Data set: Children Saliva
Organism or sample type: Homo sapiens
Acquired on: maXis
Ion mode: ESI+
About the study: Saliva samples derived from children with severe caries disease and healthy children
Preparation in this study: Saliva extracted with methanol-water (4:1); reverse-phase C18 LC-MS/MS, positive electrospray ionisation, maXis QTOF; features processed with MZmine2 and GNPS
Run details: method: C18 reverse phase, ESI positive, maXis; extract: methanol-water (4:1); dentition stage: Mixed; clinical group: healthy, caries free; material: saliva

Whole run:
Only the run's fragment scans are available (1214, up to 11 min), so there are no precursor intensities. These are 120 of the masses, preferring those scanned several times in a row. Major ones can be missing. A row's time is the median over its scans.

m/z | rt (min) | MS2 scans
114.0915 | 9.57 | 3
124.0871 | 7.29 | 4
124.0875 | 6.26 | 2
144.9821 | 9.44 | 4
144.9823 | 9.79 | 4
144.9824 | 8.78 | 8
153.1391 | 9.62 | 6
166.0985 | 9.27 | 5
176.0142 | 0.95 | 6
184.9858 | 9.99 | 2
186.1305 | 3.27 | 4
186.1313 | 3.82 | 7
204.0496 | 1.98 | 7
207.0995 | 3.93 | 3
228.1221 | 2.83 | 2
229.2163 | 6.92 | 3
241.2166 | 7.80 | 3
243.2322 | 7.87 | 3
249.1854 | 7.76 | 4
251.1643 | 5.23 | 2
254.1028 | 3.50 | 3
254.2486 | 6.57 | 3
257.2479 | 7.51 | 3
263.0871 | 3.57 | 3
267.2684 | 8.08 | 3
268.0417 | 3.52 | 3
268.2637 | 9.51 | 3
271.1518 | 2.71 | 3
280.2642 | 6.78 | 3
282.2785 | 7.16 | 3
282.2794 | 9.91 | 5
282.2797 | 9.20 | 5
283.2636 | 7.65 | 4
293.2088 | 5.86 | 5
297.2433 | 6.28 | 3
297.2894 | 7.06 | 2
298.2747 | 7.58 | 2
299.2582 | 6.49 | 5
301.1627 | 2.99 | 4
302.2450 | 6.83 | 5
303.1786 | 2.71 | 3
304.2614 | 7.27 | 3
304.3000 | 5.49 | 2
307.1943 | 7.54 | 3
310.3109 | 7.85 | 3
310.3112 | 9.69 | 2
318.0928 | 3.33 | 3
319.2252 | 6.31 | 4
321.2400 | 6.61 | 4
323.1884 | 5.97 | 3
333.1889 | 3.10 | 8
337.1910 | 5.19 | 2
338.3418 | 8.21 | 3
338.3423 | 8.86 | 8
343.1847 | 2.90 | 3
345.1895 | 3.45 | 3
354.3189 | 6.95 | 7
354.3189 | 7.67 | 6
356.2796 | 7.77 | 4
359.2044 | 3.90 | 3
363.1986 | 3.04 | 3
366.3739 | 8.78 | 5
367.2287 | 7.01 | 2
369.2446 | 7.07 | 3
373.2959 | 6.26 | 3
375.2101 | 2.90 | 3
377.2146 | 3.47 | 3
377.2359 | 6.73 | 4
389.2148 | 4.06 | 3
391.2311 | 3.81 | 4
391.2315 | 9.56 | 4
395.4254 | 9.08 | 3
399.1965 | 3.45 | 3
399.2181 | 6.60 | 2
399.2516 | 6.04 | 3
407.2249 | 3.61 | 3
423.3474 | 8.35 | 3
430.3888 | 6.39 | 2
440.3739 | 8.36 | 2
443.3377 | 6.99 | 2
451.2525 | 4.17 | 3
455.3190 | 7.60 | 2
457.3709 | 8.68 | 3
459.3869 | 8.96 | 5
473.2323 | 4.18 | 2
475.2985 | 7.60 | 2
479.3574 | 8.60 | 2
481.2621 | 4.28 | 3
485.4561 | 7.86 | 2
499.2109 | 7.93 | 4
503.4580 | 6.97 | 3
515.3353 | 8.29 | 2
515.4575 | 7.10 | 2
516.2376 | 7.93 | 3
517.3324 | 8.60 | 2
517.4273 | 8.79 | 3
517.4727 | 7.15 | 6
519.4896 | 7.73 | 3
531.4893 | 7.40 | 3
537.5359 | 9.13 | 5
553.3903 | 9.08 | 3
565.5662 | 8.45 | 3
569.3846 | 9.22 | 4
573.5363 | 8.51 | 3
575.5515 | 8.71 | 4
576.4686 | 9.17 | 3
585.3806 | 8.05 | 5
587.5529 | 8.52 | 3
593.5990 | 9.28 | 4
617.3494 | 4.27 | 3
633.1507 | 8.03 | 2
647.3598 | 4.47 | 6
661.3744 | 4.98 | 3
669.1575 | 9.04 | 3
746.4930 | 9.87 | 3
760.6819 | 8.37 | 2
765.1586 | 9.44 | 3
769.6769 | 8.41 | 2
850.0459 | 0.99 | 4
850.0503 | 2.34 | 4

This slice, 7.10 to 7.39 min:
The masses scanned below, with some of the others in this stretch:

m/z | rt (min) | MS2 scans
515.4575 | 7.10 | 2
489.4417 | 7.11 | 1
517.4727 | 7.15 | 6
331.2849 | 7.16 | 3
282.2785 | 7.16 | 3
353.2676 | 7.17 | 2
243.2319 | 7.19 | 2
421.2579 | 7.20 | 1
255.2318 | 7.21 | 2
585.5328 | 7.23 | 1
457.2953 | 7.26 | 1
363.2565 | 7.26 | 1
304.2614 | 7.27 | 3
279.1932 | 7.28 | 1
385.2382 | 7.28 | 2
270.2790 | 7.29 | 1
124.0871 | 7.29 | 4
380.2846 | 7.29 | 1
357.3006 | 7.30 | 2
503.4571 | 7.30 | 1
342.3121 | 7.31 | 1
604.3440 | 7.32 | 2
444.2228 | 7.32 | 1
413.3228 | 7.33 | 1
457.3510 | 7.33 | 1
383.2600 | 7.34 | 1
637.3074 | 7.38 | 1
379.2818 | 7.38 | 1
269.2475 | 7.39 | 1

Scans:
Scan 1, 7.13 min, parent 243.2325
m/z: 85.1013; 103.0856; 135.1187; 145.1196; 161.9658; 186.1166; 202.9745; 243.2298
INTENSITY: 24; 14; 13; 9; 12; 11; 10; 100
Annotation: Ion formula probably C15H31O2+.

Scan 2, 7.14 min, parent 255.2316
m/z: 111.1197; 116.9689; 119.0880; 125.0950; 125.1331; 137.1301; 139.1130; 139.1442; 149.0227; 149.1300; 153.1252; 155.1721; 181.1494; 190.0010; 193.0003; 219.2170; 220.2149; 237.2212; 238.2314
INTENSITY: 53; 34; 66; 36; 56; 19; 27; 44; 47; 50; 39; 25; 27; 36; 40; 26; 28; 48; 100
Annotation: Likely formula C16H30O2 ([M+H]+, ion C16H31O2+). Some main peaks are unassigned, so the spectrum may be mixed.

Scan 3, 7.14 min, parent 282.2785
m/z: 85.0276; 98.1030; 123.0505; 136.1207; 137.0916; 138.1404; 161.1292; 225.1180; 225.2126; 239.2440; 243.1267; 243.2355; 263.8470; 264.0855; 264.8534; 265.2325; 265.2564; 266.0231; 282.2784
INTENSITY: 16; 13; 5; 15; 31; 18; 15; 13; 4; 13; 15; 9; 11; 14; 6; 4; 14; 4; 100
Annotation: The ion is C18H36NO+. A better scan would help confirm this. Some main peaks are unassigned, so the spectrum may be mixed.

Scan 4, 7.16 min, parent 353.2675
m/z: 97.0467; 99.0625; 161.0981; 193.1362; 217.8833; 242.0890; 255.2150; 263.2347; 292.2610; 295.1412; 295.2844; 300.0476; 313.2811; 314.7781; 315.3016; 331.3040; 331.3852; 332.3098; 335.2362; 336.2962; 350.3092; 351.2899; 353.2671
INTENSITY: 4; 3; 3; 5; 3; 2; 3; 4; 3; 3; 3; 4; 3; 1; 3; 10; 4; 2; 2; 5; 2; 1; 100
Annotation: The ion is C19H38NaO4+. This ion alone may not settle the call.

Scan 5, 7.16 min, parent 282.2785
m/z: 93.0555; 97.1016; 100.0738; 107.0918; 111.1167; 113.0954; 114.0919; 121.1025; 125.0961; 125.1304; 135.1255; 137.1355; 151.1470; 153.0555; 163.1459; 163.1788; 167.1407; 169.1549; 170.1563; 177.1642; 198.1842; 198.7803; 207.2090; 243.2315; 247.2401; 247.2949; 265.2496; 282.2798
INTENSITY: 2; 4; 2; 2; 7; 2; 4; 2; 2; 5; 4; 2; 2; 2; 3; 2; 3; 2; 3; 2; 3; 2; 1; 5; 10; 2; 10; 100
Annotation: The ion is C18H36NO+.

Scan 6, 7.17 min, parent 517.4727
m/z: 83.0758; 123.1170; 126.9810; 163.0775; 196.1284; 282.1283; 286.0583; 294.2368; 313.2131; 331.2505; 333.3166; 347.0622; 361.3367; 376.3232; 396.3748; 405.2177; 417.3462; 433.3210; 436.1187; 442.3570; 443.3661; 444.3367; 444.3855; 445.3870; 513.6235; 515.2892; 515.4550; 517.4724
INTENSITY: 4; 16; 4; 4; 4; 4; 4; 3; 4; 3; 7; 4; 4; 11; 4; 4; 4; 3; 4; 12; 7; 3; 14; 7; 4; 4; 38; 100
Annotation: Candidate ion formulas, none certain: C33H61N2O2+, score 0.35. Small ions: 123.1170 C9H15+.

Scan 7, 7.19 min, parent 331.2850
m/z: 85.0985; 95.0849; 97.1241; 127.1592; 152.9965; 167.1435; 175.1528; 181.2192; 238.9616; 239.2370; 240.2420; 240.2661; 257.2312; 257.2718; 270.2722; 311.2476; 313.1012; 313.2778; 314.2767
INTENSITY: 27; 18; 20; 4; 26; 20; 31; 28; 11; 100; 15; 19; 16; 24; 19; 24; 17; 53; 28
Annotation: Likely formula C19H38O4 ([M+H]+, ion C19H39O4+). Some main peaks are unassigned, so the spectrum may be mixed.

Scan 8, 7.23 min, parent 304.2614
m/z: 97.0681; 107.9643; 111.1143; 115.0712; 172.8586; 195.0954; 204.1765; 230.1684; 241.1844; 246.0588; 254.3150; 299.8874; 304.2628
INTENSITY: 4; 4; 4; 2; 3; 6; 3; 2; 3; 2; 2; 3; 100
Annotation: The ion is C18H35NNaO+. This ion alone may not settle the call.

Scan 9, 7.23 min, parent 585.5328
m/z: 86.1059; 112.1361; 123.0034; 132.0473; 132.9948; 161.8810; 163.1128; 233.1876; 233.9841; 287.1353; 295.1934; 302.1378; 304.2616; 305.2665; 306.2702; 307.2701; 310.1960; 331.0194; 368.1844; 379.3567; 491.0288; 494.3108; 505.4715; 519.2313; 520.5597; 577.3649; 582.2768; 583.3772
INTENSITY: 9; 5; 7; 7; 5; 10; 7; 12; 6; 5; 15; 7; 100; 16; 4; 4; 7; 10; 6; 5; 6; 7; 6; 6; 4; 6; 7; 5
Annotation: The ion is C36H70N2NaO2+. This ion alone may not settle the call. Confidence 0.94.
Annotated peaks:
233.1876 = C14H26NaO+

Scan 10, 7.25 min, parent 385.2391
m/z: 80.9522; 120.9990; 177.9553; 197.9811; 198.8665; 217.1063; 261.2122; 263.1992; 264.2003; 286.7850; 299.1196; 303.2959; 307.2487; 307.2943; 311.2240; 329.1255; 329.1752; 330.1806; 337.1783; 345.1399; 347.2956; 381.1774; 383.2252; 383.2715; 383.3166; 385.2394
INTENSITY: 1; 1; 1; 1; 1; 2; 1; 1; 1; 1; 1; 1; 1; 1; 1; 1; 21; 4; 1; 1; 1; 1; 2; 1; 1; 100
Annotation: Ion formula probably C24H33O4+. A better scan would help confirm this. Confidence 0.79.
Annotated peaks:
385.2394 = C24H33O4+ precursor
329.1752 = C20H25O4+ (loss of C4H8)

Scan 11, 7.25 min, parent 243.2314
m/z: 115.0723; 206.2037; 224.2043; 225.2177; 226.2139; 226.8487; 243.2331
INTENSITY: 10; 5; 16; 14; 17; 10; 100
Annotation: The ion is C15H31O2+. A better scan would help confirm this.

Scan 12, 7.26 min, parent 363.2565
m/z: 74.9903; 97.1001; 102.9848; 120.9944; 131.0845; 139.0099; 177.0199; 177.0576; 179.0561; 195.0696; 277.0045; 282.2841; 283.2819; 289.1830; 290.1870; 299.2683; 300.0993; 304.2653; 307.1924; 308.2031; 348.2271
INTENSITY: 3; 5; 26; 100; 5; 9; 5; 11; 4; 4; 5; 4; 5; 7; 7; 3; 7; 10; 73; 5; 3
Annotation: Likely formula C19H38O4S ([M+H]+, ion C19H39O4S+). Confidence 0.84.
Annotated peaks:
307.1924 = C15H31O4S+ (loss of C4H8)
289.1830 = C15H29O3S+ (loss of C4H10O)
177.0576 = C7H13O3S+ (loss of C12H26O)
131.0845 = C10H11+
120.9944 = C3H5O3S+
102.9848 = C3H3O2S+
97.1001 = C7H13+

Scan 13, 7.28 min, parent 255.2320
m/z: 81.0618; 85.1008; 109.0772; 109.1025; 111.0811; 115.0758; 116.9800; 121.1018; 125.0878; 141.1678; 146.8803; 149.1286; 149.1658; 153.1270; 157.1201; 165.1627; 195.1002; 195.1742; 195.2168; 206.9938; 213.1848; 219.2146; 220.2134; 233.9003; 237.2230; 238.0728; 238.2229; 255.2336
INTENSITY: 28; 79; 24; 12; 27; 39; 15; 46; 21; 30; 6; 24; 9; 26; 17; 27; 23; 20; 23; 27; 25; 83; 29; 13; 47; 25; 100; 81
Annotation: Likely formula C16H30O2 ([M+H]+, ion C16H31O2+).

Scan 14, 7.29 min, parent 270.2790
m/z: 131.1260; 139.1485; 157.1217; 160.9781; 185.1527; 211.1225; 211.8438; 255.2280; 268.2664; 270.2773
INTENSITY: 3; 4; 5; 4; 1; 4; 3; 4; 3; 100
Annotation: Ion formula probably C17H36NO+. A better scan would help confirm this.

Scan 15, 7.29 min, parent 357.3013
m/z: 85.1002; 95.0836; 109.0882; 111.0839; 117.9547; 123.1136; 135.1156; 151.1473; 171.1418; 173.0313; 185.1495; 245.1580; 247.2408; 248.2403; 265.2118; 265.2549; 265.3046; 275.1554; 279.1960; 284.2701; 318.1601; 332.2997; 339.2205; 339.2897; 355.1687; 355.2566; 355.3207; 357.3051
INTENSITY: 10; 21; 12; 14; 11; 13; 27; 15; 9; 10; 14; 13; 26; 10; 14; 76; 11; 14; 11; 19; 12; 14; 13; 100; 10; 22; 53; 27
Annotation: Likely formula C21H40O4 ([M+H]+, ion C21H41O4+).

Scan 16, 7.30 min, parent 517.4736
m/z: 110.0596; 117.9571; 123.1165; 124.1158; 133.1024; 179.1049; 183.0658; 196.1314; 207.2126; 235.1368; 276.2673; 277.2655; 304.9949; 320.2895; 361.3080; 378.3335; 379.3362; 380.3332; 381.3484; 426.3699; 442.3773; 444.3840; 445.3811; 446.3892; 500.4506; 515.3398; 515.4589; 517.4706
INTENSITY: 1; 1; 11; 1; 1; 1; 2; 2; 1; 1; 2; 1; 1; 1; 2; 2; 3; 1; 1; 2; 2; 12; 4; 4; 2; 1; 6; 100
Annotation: Candidate ion formulas, none certain: C33H61N2O2+, score 0.94. If right, neutral C33H60N2O2, [M+H]+. Under C33H61N2O2+: assigned ions: 445.3811 C28H49N2O2+, 444.3840 C29H50NO2+, 381.3484 C23H45N2O2+, 361.3080 C24H41O2+, 277.2655 C18H33N2+, 276.2673 C19H34N+, 123.1165 C9H15+, 110.0596 C6H8NO+.

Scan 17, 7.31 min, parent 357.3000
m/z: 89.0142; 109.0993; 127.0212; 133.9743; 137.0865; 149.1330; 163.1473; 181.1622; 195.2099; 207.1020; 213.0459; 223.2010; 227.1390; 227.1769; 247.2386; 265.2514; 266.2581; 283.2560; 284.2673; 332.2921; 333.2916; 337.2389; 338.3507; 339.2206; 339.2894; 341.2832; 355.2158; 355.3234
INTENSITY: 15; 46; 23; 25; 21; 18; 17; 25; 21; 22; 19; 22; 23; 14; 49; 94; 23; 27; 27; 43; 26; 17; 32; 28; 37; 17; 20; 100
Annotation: The ion is C21H41O4+. Some main peaks are unassigned, so the spectrum may be mixed.

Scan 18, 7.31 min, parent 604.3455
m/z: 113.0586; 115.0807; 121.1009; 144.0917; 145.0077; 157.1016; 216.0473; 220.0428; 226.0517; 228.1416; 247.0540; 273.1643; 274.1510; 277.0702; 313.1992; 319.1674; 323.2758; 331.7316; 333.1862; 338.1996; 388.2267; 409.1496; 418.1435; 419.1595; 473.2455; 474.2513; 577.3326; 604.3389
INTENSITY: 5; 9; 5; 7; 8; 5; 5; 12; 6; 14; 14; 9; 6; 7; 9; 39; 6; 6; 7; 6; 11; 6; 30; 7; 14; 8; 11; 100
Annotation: Losses from the precursor: HCN to 577.3326. Small ions: 157.1016 C12H13+, 121.1009 C9H13+.

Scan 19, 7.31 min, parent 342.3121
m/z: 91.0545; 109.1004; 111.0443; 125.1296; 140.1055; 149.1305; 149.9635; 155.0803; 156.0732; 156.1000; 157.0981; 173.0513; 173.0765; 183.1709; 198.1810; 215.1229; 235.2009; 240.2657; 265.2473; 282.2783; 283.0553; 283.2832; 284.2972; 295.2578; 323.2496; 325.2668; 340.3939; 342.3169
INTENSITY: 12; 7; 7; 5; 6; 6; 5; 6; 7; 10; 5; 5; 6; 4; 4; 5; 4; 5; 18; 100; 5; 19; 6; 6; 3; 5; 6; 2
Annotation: Candidate ion formulas, none certain: C19H40N3O2+, score 0.12. Small ions: 109.1004 C8H13+, 91.0545 C7H7+.

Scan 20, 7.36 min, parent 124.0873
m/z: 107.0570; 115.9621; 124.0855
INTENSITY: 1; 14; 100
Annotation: Ion formula probably C6H10N3+. A better scan would help confirm this.

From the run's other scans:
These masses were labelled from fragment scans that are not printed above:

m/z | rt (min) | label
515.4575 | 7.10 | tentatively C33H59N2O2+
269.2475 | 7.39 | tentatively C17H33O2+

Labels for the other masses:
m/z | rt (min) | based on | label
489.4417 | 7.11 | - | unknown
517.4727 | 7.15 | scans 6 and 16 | unknown
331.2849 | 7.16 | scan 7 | probably C19H38O4 [M+H]+ (the spectrum may be mixed)
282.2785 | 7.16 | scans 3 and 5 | probably C18H36NO+ (the spectrum may be mixed)
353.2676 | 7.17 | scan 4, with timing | probably [M+Na]+ of the molecule that gives 331.2849 (C19H38O4)
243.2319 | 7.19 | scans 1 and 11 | tentatively C15H31O2+
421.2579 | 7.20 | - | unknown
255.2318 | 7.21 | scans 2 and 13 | probably C16H30O2 [M+H]+ (the spectrum may be mixed)
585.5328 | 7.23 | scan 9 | probably C36H70N2NaO2+
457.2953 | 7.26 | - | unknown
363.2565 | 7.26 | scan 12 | probably C19H38O4S [M+H]+
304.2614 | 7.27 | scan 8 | probably C18H35NNaO+
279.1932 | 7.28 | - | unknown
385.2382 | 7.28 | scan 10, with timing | tentatively C24H33O4+, though it may just be [M+Na]+ of the molecule that gives 363.2565 (C19H38O4S)
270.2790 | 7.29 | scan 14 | tentatively C17H36NO+
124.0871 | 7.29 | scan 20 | tentatively C6H10N3+
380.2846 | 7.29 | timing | probably [M+NH4]+ of the molecule that gives 363.2565 (C19H38O4S)
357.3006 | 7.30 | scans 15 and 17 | probably C21H40O4 [M+H]+
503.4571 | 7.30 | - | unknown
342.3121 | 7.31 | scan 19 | unknown
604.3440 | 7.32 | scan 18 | unknown
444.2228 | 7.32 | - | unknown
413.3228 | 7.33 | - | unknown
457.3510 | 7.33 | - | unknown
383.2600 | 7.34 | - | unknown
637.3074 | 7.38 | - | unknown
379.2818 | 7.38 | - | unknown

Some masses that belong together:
- At 7.16 min, 2 masses probably come from one molecule, C19H38O4: 331.2849 [M+H]+ and 353.2676 [M+Na]+.
- At 7.26 min, 2 masses probably come from one molecule, C19H38O4S: 363.2565 [M+H]+ and 380.2846 [M+NH4]+.